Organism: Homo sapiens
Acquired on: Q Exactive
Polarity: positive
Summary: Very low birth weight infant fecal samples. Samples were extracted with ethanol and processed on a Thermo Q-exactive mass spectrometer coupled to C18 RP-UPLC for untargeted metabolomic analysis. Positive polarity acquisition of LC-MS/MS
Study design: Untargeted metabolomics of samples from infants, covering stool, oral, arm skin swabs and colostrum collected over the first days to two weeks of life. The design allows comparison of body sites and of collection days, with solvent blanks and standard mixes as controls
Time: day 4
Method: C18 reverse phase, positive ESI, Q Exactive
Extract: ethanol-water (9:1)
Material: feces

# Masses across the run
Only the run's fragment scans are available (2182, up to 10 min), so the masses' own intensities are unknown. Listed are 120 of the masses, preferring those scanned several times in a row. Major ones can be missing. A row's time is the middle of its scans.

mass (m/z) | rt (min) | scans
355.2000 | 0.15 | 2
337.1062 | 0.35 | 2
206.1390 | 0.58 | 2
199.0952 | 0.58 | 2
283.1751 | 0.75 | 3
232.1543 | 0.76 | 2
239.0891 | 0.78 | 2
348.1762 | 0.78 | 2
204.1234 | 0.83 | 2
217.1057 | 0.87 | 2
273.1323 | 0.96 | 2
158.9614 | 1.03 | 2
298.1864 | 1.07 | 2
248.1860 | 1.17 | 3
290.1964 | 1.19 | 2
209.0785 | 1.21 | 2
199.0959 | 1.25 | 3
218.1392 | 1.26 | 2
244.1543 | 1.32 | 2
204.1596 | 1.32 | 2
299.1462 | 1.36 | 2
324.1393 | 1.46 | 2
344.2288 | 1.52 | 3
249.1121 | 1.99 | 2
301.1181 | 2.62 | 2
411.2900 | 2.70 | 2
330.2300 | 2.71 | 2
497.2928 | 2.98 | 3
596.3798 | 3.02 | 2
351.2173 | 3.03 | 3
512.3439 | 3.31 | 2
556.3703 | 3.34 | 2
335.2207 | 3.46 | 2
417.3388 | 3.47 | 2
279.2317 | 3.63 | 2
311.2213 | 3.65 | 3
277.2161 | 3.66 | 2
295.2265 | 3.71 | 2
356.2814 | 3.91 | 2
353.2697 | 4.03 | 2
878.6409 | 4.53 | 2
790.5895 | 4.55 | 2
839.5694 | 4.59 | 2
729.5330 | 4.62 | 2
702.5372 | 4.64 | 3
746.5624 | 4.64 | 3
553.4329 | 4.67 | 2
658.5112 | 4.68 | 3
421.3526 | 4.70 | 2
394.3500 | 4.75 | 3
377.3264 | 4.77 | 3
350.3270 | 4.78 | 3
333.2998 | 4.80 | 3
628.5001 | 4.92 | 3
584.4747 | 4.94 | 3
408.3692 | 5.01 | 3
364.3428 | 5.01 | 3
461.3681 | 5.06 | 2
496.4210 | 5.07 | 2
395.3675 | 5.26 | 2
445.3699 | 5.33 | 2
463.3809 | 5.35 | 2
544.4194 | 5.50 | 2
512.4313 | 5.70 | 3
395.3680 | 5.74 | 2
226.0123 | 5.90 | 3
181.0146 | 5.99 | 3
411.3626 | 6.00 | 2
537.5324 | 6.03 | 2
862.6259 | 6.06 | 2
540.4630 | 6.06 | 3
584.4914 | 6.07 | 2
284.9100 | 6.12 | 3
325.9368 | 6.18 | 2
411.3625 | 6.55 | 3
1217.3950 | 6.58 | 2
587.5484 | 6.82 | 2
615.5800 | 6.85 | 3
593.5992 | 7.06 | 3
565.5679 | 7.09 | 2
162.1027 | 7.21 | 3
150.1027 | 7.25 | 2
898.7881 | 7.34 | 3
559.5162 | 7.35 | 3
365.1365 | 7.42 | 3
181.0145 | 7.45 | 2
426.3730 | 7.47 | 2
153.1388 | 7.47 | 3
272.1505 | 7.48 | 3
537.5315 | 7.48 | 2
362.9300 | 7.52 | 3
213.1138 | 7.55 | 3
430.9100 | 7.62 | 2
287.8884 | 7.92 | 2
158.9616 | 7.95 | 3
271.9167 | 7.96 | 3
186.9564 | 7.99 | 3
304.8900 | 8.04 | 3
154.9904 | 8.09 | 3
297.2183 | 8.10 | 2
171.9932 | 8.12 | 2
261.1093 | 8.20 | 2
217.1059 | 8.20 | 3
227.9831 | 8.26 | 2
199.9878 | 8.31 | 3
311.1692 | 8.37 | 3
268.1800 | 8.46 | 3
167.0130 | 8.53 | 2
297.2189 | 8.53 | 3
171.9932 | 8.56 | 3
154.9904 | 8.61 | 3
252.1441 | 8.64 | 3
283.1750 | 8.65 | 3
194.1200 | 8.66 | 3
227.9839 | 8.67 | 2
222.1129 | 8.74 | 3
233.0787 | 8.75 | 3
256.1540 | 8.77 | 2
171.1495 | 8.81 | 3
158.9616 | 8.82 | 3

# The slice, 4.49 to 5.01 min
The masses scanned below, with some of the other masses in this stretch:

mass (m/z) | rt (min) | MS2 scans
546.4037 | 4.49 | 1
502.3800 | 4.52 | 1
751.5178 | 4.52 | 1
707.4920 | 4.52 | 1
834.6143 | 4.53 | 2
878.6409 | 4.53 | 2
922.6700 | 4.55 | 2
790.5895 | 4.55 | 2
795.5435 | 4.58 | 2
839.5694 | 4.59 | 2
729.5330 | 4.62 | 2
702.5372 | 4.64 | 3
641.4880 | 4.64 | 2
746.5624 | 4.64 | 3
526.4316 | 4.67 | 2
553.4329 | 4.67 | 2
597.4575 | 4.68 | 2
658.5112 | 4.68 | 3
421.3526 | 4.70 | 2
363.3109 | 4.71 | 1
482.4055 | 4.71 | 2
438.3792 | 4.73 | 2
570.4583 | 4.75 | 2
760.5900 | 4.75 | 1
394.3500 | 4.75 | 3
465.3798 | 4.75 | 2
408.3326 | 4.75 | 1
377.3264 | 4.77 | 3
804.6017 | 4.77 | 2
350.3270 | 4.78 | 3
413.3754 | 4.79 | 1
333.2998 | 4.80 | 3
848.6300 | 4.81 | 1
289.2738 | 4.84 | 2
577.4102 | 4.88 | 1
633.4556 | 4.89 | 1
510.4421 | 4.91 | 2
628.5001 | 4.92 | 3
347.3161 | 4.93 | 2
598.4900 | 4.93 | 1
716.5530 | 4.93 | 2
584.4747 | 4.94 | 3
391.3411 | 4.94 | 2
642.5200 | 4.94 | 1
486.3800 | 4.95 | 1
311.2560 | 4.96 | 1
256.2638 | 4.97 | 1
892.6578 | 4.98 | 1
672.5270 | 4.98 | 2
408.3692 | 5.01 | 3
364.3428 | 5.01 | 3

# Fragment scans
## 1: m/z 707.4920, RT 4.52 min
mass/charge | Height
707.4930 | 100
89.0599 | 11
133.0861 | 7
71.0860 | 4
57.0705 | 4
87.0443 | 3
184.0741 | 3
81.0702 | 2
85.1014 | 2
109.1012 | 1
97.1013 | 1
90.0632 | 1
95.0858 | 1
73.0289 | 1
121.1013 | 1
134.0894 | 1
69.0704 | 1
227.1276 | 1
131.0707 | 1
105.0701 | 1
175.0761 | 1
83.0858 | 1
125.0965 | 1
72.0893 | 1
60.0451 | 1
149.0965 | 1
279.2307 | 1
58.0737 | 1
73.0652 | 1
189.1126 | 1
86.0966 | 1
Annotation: C35H72NaO12+; most likely C35H72O12 as [M+Na]+. No structure assigned. Likely class: Organooxygen compounds. Another ion of the same compound would help confirm this.
Peak formulas, by exact mass: 57.0705 C4H9+; 69.0704 C5H9+; 71.0860 C5H11+; 73.0289 C3H5O2+; 73.0652 C4H9O+; 81.0702 C6H9+; 83.0858 C6H11+; 85.1014 C6H13+; 87.0443 C4H7O2+; 89.0599 C4H9O2+; 95.0858 C7H11+; 97.1013 C7H13+; 105.0701 C8H9+; 109.1012 C8H13+; 121.1013 C9H13+; 125.0965 C8H13O+; 131.0707 C6H11O3+; 133.0861 C6H13O3+; 149.0965 C10H13O+; 175.0761 C11H11O2+; 189.1126 C9H17O4+; 227.1276 C12H19O4+; 279.2307 C16H32NaO2+; 707.4930 precursor

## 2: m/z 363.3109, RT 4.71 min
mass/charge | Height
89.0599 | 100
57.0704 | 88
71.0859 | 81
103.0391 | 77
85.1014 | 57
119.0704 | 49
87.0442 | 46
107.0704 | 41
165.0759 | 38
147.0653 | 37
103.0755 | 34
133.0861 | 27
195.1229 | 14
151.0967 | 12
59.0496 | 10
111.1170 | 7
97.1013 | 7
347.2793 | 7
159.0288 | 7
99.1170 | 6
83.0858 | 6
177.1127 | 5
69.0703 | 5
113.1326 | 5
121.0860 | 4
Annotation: Likely 3,6,9,12-Tetraoxatetracosan-1-ol, CCCCCCCCCCCCOCCOCCOCCOCCO or a close isomer (C20H42O5, [M+H]+). Likely class: Organooxygen compounds.
Possible structures for C20H42O5 [M+H]+ (probability): 0.20 3,6,9,12-Tetraoxatetracosan-1-ol, CCCCCCCCCCCCOCCOCCOCCOCCO; 0.05 2-[2-[2-[2-(3-methylundecoxy)ethoxy]ethoxy]ethoxy]ethanol, CCCCCCCCC(C)CCOCCOCCOCCOCCO; 0.75 other
Peak formulas, by exact mass: 57.0704 C4H9+; 59.0496 C3H7O+; 69.0703 C5H9+; 71.0859 C5H11+; 83.0858 C6H11+; 85.1014 C6H13+; 87.0442 C4H7O2+; 97.1013 C7H13+; 99.1170 C7H15+; 103.0391 C4H7O3+; 103.0755 C5H11O2+; 107.0704 C4H11O3+; 111.1170 C8H15+; 113.1326 C8H17+; 119.0704 C5H11O3+; 121.0860 C5H13O3+; 147.0653 C6H11O4+; 151.0967 C6H15O4+; 165.0759 C6H13O5+ loss of C14H30; 195.1229 C8H19O5+ loss of C12H24; 347.2793 C19H39O5+ loss of CH4

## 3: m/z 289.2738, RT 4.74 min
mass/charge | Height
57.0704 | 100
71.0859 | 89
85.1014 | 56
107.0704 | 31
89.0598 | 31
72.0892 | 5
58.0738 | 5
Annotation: C17H37O3+; most likely C17H36O3 as [M+H]+. No structure assigned. Likely class: Organooxygen compounds.
Possible structures for C17H36O3 [M+H]+ (probability): 0.27 2-(2-tridecoxyethoxy)ethanol, CCCCCCCCCCCCCOCCOCCO; 0.73 other
Peak formulas, by exact mass: 57.0704 C4H9+; 71.0859 C5H11+; 85.1014 C6H13+; 107.0704 C4H11O3+ loss of C13H26

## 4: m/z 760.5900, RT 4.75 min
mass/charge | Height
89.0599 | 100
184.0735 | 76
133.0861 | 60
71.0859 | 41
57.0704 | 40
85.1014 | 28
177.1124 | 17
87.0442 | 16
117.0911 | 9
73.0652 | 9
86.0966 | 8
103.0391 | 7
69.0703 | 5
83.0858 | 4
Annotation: Fragments are those of a phosphatidylcholine. Mass fits PC 34:1, C42H82NO8P, as [M+H]+. Only the total of carbons and double bonds is known.
Peak formulas, by exact mass: 57.0704 C4H9+; 69.0703 C5H9+; 71.0859 C5H11+; 73.0652 C4H9O+; 83.0858 C6H11+; 85.1014 C6H13+; 86.0966 C5H12N+; 87.0442 C4H7O2+; 103.0391 C4H7O3+; 117.0911 C6H13O2+; 184.0735 C5H15NO4P+

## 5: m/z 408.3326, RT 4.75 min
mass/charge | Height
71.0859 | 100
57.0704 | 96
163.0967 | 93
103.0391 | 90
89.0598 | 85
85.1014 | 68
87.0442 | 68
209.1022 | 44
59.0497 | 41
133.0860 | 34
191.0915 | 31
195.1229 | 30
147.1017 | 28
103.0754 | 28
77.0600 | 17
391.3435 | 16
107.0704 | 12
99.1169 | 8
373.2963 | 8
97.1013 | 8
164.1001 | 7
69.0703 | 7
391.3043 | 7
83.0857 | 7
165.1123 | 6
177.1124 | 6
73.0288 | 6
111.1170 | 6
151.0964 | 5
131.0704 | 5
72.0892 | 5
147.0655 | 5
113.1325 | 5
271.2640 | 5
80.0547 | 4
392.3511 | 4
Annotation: C21H46NO6+; most likely C21H42O6 as [M+NH4]+. No structure assigned. Likely class: Carboxylic acids and derivatives.
Peak formulas, by exact mass: 57.0704 C4H9+; 59.0497 C3H7O+; 69.0703 C5H9+; 71.0859 C5H11+; 73.0288 C3H5O2+; 77.0600 C3H9O2+; 83.0857 C6H11+; 85.1014 C6H13+; 87.0442 C4H7O2+; 97.1013 C7H13+; 99.1169 C7H15+; 103.0391 C4H7O3+; 103.0754 C5H11O2+; 107.0704 C4H11O3+; 111.1170 C8H15+; 113.1325 C8H17+; 131.0704 C6H11O3+; 147.0655 C6H11O4+; 147.1017 C7H15O3+; 151.0964 C6H15O4+; 163.0967 C7H15O4+; 165.1123 C7H17O4+; 191.0915 C8H15O5+; 195.1229 C8H19O5+; 209.1022 C8H17O6+ loss of C13H29N; 271.2640 C17H35O2+ loss of C4H11NO4; 373.2963 C21H41O5+ loss of H2O + NH3; 391.3043 C21H43O6+ loss of NH3

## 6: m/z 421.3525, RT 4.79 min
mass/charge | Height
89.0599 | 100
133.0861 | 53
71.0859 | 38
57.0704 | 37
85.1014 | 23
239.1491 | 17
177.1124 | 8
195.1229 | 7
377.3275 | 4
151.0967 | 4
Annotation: C23H49O6+; most likely C23H48O6 as [M+H]+. No structure assigned. Likely class: Organooxygen compounds.
Possible structures for C23H48O6 [M+H]+ (probability): 0.48 2-[2-[2-[2-(2-tridecoxyethoxy)ethoxy]ethoxy]ethoxy]ethanol, CCCCCCCCCCCCCOCCOCCOCCOCCOCCO; 0.52 other
Peak formulas, by exact mass: 57.0704 C4H9+; 71.0859 C5H11+; 85.1014 C6H13+; 151.0967 C6H15O4+; 195.1229 C8H19O5+; 239.1491 C10H23O6+ loss of C13H26; 377.3275 C21H45O5+ loss of C2H4O

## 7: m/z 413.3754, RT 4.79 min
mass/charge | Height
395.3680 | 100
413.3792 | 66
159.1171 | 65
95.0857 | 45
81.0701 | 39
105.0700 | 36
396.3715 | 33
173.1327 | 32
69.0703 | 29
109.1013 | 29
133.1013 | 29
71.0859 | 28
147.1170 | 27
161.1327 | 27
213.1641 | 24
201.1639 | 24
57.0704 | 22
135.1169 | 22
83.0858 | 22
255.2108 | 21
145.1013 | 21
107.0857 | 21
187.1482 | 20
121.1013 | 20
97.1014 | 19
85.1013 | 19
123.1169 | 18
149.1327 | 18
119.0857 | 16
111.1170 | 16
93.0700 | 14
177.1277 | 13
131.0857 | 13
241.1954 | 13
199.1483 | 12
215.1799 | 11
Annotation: Ion formula C29H49O+; adduct and structure open. Likely class: Steroids and steroid derivatives.
Peak formulas, by exact mass: 57.0704 C4H9+; 69.0703 C5H9+; 71.0859 C5H11+; 81.0701 C6H9+; 83.0858 C6H11+; 85.1013 C6H13+; 93.0700 C7H9+; 95.0857 C7H11+; 97.1014 C7H13+; 105.0700 C8H9+; 107.0857 C8H11+; 109.1013 C8H13+; 111.1170 C8H15+; 119.0857 C9H11+; 121.1013 C9H13+; 123.1169 C9H15+; 131.0857 C10H11+; 133.1013 C10H13+; 135.1169 C10H15+; 145.1013 C11H13+; 147.1170 C11H15+; 149.1327 C11H17+; 159.1171 C12H15+; 161.1327 C12H17+; 173.1327 C13H17+; 177.1277 C12H17O+; 187.1482 C14H19+; 199.1483 C15H19+; 201.1639 C15H21+; 213.1641 C16H21+; 215.1799 C16H23+ loss of C13H26O; 241.1954 C18H25+ loss of C11H24O; 255.2108 C19H27+ loss of C10H22O; 395.3680 C29H47+ loss of H2O; 413.3792 precursor

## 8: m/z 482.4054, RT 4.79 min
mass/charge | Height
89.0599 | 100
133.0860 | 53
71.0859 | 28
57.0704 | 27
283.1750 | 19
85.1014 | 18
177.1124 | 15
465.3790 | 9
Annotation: C25H56NO7+; most likely C25H52O7 as [M+NH4]+. No structure assigned.
Peak formulas, by exact mass: 57.0704 C4H9+; 71.0859 C5H11+; 85.1014 C6H13+; 283.1750 C12H27O7+ loss of C13H29N; 465.3790 C25H53O7+ loss of NH3

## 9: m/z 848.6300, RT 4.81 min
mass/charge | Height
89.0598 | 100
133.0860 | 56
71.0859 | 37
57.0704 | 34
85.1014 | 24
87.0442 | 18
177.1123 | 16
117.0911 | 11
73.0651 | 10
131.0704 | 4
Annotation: C42H90NO15+; most likely C42H86O15 as [M+NH4]+. No structure assigned. Likely class: Organooxygen compounds.
Peak formulas, by exact mass: 57.0704 C4H9+; 71.0859 C5H11+; 73.0651 C4H9O+; 85.1014 C6H13+; 87.0442 C4H7O2+; 89.0598 C4H9O2+; 117.0911 C6H13O2+; 131.0704 C6H11O3+; 133.0860 C6H13O3+; 177.1123 C8H17O4+

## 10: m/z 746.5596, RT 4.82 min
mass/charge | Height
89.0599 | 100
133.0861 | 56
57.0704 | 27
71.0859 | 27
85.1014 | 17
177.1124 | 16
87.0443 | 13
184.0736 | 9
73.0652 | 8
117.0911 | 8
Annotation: C37H80NO13+; most likely C37H76O13 as [M+NH4]+. No structure assigned. Likely class: Organooxygen compounds.
Peak formulas, by exact mass: 57.0704 C4H9+; 71.0859 C5H11+; 73.0652 C4H9O+; 85.1014 C6H13+; 87.0443 C4H7O2+; 89.0599 C4H9O2+; 117.0911 C6H13O2+; 133.0861 C6H13O3+; 177.1124 C8H17O4+

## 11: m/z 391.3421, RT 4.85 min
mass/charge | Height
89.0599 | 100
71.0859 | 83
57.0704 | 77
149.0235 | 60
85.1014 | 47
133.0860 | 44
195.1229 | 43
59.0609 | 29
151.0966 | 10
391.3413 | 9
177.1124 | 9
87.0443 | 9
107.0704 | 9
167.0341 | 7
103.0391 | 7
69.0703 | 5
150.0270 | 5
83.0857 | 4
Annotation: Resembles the [M+H]+ spectrum of 3,6,9,12-Tetraoxatetracosan-1-ol (CCCCCCCCCCCCOCCOCCOCCOCCO, m/z 363.3105); the precursor differs by +C2H4. Ion C22H47O5+, neutral C22H46O5. Probably C2H4 more (chain two carbons longer, or two methyls); the site is not known. Treat the relationship as a lead only.
Peak formulas, by exact mass: 57.0704 C4H9+; 69.0703 C5H9+; 71.0859 C5H11+; 83.0857 C6H11+; 85.1014 C6H13+; 87.0443 C4H7O2+; 107.0704 C4H11O3+; 151.0966 C6H15O4+; 195.1229 C8H19O5+ loss of C14H28; 391.3413 precursor

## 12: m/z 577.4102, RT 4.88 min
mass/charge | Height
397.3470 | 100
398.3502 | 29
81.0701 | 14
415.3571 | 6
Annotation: C34H57O7+; most likely C34H56O7 as [M+H]+. No structure assigned. Likely class: Steroids and steroid derivatives.
Possible structures for C34H56O7 [M+H]+ (probability): 0.11 CC(C)C(C)CCC(C)C1CCC2C3C(=O)C=C4CC(OC5OC(CO)C(O)C(O)C5O)CCC4(C)C3CCC12C (in silico); 0.04 CC(C)C(C)CCC(C)C1CCC2C3CC=C4CC(OC5OC(CO)C(O)C(O)C5O)CCC4(C)C3C(=O)CC12C; 0.85 other
Peak formulas, by exact mass: 81.0701 C6H9+; 397.3470 C28H45O+ loss of C6H12O6; 415.3571 C28H47O2+ loss of C6H10O5

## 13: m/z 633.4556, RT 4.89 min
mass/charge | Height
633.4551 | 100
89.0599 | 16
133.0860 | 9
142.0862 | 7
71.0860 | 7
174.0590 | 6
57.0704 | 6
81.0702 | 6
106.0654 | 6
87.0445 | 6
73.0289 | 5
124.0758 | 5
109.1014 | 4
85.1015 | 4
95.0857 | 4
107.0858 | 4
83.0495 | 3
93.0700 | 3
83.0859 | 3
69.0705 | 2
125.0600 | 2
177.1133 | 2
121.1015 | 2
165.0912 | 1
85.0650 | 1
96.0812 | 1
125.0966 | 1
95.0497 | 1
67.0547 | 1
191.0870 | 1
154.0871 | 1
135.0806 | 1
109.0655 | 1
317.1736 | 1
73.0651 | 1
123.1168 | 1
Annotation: C32H66NaO10+; most likely C32H66O10 as [M+Na]+. No structure assigned. Another ion of the same compound would help confirm this.
Peak formulas, by exact mass: 57.0704 C4H9+; 67.0547 C5H7+; 69.0705 C5H9+; 71.0860 C5H11+; 73.0289 C3H5O2+; 73.0651 C4H9O+; 81.0702 C6H9+; 83.0495 C5H7O+; 83.0859 C6H11+; 85.0650 C5H9O+; 85.1015 C6H13+; 87.0445 C4H7O2+; 89.0599 C4H9O2+; 93.0700 C7H9+; 95.0497 C6H7O+; 95.0857 C7H11+; 107.0858 C8H11+; 109.0655 C7H9O+; 109.1014 C8H13+; 121.1015 C9H13+; 123.1168 C9H15+; 125.0600 C7H9O2+; 125.0966 C8H13O+; 133.0860 C6H13O3+; 135.0806 C9H11O+; 165.0912 C10H13O2+; 177.1133 C8H17O4+; 633.4551 precursor

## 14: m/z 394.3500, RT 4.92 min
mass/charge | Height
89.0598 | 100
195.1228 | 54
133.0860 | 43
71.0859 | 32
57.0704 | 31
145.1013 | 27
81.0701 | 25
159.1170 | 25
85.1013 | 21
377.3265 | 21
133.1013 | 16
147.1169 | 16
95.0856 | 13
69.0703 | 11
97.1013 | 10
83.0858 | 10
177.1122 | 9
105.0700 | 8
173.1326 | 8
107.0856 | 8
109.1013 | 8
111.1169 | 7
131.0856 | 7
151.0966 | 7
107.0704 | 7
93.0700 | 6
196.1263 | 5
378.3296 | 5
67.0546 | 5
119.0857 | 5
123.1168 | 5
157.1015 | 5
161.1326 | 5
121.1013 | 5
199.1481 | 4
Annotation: C21H48NO5+; most likely C21H44O5 as [M+NH4]+. No structure assigned. Likely class: Organooxygen compounds.
Peak formulas, by exact mass: 57.0704 C4H9+; 67.0546 C5H7+; 69.0703 C5H9+; 71.0859 C5H11+; 81.0701 C6H9+; 83.0858 C6H11+; 85.1013 C6H13+; 93.0700 C7H9+; 95.0856 C7H11+; 97.1013 C7H13+; 105.0700 C8H9+; 107.0704 C4H11O3+; 107.0856 C8H11+; 109.1013 C8H13+; 111.1169 C8H15+; 119.0857 C9H11+; 121.1013 C9H13+; 123.1168 C9H15+; 131.0856 C10H11+; 133.1013 C10H13+; 145.1013 C11H13+; 147.1169 C11H15+; 151.0966 C6H15O4+; 159.1170 C12H15+; 161.1326 C12H17+; 173.1326 C13H17+; 195.1228 C8H19O5+ loss of C13H29N; 377.3265 C21H45O5+ loss of NH3

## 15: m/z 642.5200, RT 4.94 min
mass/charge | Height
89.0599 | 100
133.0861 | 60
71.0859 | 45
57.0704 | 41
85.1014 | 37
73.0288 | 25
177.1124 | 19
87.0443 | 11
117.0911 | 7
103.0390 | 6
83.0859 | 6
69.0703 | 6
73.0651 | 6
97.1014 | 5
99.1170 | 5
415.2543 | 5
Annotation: C33H72NO10+; most likely C33H68O10 as [M+NH4]+. No structure assigned. Likely class: Organooxygen compounds.
Peak formulas, by exact mass: 57.0704 C4H9+; 69.0703 C5H9+; 71.0859 C5H11+; 73.0288 C3H5O2+; 73.0651 C4H9O+; 83.0859 C6H11+; 85.1014 C6H13+; 87.0443 C4H7O2+; 89.0599 C4H9O2+; 97.1014 C7H13+; 99.1170 C7H15+; 103.0390 C4H7O3+; 117.0911 C6H13O2+; 133.0861 C6H13O3+; 177.1124 C8H17O4+; 415.2543 C18H39O10+

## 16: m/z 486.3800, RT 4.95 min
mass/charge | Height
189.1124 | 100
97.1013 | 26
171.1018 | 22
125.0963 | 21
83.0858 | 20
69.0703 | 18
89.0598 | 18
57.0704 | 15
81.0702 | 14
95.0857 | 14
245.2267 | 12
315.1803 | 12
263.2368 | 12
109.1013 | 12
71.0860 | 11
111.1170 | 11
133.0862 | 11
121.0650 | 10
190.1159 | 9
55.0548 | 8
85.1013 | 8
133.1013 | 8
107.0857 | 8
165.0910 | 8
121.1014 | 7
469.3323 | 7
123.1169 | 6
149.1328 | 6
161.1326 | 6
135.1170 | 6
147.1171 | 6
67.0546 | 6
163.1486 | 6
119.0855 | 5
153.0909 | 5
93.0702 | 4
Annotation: C27H52NO6+; most likely C27H48O6 as [M+NH4]+. No structure assigned.
Peak formulas, by exact mass: 55.0548 C4H7+; 57.0704 C4H9+; 67.0546 C5H7+; 69.0703 C5H9+; 71.0860 C5H11+; 81.0702 C6H9+; 83.0858 C6H11+; 85.1013 C6H13+; 93.0702 C7H9+; 95.0857 C7H11+; 97.1013 C7H13+; 107.0857 C8H11+; 109.1013 C8H13+; 111.1170 C8H15+; 119.0855 C9H11+; 121.0650 C8H9O+; 121.1014 C9H13+; 123.1169 C9H15+; 125.0963 C8H13O+; 133.1013 C10H13+; 135.1170 C10H15+; 147.1171 C11H15+; 149.1328 C11H17+; 153.0909 C9H13O2+; 161.1326 C12H17+; 163.1486 C12H19+; 165.0910 C10H13O2+; 171.1018 C9H15O3+; 189.1124 C9H17O4+; 245.2267 C18H29+; 263.2368 C18H31O+; 315.1803 C16H27O6+ loss of C11H25N

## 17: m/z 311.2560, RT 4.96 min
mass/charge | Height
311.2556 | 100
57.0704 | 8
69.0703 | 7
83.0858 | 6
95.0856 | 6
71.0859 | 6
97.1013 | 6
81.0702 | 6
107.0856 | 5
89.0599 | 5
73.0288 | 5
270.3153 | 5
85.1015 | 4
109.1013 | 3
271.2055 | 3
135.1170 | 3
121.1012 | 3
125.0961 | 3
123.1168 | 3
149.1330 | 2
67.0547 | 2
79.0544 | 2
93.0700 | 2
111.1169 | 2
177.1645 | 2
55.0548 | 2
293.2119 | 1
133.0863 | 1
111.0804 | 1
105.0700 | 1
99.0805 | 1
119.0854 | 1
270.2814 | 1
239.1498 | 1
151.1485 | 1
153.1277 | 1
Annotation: C17H36NaO3+; most likely C17H36O3 as [M+Na]+. No structure assigned. Another ion of the same compound would help confirm this.
Peak formulas, by exact mass: 55.0548 C4H7+; 57.0704 C4H9+; 67.0547 C5H7+; 69.0703 C5H9+; 71.0859 C5H11+; 73.0288 C3H5O2+; 79.0544 C6H7+; 81.0702 C6H9+; 83.0858 C6H11+; 85.1015 C6H13+; 93.0700 C7H9+; 95.0856 C7H11+; 97.1013 C7H13+; 99.0805 C6H11O+; 107.0856 C8H11+; 109.1013 C8H13+; 111.0804 C7H11O+; 111.1169 C8H15+; 121.1012 C9H13+; 123.1168 C9H15+; 125.0961 C8H13O+; 135.1170 C10H15+; 149.1330 C11H17+; 151.1485 C11H19+; 153.1277 C10H17O+; 311.2556 precursor

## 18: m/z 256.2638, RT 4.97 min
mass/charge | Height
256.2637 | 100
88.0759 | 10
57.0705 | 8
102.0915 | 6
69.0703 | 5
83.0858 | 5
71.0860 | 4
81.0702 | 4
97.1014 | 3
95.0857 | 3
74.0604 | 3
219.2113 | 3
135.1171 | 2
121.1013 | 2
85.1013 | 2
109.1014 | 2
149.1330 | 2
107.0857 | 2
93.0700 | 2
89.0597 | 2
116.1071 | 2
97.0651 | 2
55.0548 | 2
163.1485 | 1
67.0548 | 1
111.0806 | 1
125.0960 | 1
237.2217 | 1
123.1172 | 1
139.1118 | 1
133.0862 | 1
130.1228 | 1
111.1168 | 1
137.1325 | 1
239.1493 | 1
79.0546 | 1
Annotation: C16H33NO, [M+H]+: Palmitamide or an isomer (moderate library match). CCCCCCCCCCCCCCCC(N)=O The spectrum does not place double bonds or branches.
Peak formulas, by exact mass: 55.0548 C4H7+; 57.0705 C4H9+ loss of C12H25NO; 69.0703 C5H9+ loss of C11H25NO; 71.0860 C5H11+ loss of C11H23NO; 74.0604 C3H8NO+ loss of C13H26; 81.0702 C6H9+; 83.0858 C6H11+ loss of C10H23NO; 85.1013 C6H13+ loss of C10H21NO; 88.0759 C4H10NO+ loss of C12H24; 93.0700 C7H9+; 95.0857 C7H11+; 97.1014 C7H13+ loss of C9H21NO; 102.0915 C5H12NO+ loss of C11H22; 107.0857 C8H11+; 109.1014 C8H13+; 116.1071 C6H14NO+ loss of C10H20; 121.1013 C9H13+; 123.1172 C9H15+; 130.1228 C7H16NO+ loss of C9H18; 256.2637 precursor

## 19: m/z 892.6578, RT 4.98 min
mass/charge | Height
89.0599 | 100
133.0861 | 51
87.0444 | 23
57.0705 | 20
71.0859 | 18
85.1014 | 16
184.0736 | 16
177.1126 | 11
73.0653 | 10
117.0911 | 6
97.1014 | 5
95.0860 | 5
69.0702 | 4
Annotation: C44H94NO16+; most likely C44H90O16 as [M+NH4]+. No structure assigned. Likely class: Organooxygen compounds.
Peak formulas, by exact mass: 57.0705 C4H9+; 69.0702 C5H9+; 71.0859 C5H11+; 73.0653 C4H9O+; 85.1014 C6H13+; 87.0444 C4H7O2+; 89.0599 C4H9O2+; 95.0860 C7H11+; 97.1014 C7H13+; 117.0911 C6H13O2+; 133.0861 C6H13O3+; 177.1126 C8H17O4+

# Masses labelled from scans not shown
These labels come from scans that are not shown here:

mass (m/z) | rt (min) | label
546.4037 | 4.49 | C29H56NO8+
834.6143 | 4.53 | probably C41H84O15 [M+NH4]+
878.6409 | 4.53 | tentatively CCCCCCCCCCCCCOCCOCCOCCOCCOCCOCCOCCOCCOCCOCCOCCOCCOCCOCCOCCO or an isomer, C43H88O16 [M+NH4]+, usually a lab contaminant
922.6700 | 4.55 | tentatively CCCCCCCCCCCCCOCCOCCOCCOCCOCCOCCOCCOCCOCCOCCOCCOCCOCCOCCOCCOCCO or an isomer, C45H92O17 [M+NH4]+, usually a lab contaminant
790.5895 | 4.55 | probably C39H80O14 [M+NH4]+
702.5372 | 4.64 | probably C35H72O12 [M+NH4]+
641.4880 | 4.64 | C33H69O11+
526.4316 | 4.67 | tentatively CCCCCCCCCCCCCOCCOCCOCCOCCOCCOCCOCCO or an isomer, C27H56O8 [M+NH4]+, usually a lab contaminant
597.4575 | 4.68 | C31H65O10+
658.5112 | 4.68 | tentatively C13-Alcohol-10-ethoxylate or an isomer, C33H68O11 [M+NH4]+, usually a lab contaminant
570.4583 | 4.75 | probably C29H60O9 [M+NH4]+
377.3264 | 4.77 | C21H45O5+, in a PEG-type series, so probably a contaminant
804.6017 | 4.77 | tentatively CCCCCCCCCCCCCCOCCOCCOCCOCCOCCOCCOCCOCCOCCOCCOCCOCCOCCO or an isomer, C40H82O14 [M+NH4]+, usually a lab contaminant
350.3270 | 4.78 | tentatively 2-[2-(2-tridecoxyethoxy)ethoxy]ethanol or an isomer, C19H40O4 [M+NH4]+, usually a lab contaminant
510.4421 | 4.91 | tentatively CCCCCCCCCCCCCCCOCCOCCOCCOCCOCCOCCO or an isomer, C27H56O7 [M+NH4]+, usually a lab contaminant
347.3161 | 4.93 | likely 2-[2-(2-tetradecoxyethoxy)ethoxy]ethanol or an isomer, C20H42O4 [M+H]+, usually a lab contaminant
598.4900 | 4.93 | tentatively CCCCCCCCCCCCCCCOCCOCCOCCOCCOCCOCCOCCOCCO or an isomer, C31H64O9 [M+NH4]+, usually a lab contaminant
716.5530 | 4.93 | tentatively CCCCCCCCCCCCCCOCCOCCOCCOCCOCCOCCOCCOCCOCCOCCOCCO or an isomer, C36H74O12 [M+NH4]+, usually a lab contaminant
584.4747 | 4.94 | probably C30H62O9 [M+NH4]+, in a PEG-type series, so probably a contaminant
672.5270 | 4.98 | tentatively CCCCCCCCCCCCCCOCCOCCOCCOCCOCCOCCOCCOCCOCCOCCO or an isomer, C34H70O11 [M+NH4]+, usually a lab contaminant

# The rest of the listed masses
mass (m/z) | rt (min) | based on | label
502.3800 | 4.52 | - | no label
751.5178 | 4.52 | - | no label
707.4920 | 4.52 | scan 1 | probably C35H72O12 [M+Na]+
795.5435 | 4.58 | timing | probably [M+Na]+ of the molecule that gives 790.5895 (C39H80O14)
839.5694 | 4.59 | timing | probably [M+Na]+ of the molecule that gives 834.6143 (C41H84O15)
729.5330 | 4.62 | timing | probably [M+H]+ of the molecule that gives 746.5624 (C37H76O13)
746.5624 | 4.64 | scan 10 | probably C37H76O13 [M+NH4]+
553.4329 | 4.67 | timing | probably [M+H]+ of the molecule that gives 570.4583 (C29H60O9)
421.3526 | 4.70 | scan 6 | probably C23H48O6 [M+H]+, in a PEG-type series, so probably a contaminant
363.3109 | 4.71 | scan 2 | likely 3,6,9,12-Tetraoxatetracosan-1-ol or an isomer, C20H42O5 [M+H]+, usually a lab contaminant
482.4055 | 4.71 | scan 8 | probably C25H52O7 [M+NH4]+
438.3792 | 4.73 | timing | probably [M+NH4]+ of the molecule that gives 421.3526 (C23H48O6), in a PEG-type series, so probably a contaminant
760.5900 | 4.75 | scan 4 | PC 34:1, C42H82NO8P [M+H]+
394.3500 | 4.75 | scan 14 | probably C21H44O5 [M+NH4]+
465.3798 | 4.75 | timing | probably [M+H]+ of the molecule that gives 482.4055 (C25H52O7)
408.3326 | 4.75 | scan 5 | probably C21H42O6 [M+NH4]+
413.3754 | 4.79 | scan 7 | C29H49O+
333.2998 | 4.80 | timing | probably [M+H]+ of the molecule that gives 350.3270 (tentatively 2-[2-(2-tridecoxyethoxy)ethoxy]ethanol or an isomer), usually a lab contaminant
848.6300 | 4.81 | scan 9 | probably C42H86O15 [M+NH4]+
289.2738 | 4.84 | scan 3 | probably C17H36O3 [M+H]+, in a PEG-type series, so probably a contaminant
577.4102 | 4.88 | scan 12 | probably C34H56O7 [M+H]+
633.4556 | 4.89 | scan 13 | probably C32H66O10 [M+Na]+
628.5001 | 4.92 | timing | probably [M+NH4]+ of the molecule that gives 633.4556 (C32H66O10)
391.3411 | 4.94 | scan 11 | probably C22H46O5 [M+H]+
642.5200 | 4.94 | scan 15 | probably C33H68O10 [M+NH4]+
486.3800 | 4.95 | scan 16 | probably C27H48O6 [M+NH4]+
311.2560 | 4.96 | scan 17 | probably C17H36O3 [M+Na]+
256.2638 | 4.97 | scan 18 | tentatively Palmitamide or an isomer, C16H33NO [M+H]+, usually a lab contaminant
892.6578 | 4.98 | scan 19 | probably C44H90O16 [M+NH4]+
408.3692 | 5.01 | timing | probably [M+NH4]+ of the molecule that gives 391.3411 (C22H46O5)
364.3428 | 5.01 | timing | probably [M+NH4]+ of the molecule that gives 347.3161 (likely 2-[2-(2-tetradecoxyethoxy)ethoxy]ethanol or an isomer), usually a lab contaminant

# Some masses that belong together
- At 4.53 min, 2 masses probably come from one molecule, C41H84O15: 834.6143 [M+NH4]+ and 839.5694 [M+Na]+.
- At 4.55 min, 2 masses probably come from one molecule, C39H80O14: 790.5895 [M+NH4]+ and 795.5435 [M+Na]+.
- At 4.64 min, 2 masses probably come from one molecule, C37H76O13: 746.5624 [M+NH4]+ and 729.5330 [M+H]+.
- At 4.70 min, 2 masses probably come from one molecule, C23H48O6, in a PEG-type series, so probably a contaminant: 421.3526 [M+H]+ and 438.3792 [M+NH4]+.
- At 4.71 min, 2 masses probably come from one molecule, C25H52O7: 482.4055 [M+NH4]+ and 465.3798 [M+H]+.
- At 4.75 min, 2 masses probably come from one molecule, C29H60O9: 570.4583 [M+NH4]+ and 553.4329 [M+H]+.
- At 4.78 min, 2 masses probably come from one molecule, tentatively 2-[2-(2-tridecoxyethoxy)ethoxy]ethanol or an isomer (C19H40O4), usually a lab contaminant: 350.3270 [M+NH4]+ and 333.2998 [M+H]+.
- At 4.89 min, 2 masses probably come from one molecule, C32H66O10: 633.4556 [M+Na]+ and 628.5001 [M+NH4]+.
- At 4.93 min, 2 masses probably come from one molecule, likely 2-[2-(2-tetradecoxyethoxy)ethoxy]ethanol or an isomer (C20H42O4), usually a lab contaminant: 347.3161 [M+H]+ and 364.3428 [M+NH4]+.
- At 4.94 min, 2 masses probably come from one molecule, C22H46O5: 391.3411 [M+H]+ and 408.3692 [M+NH4]+.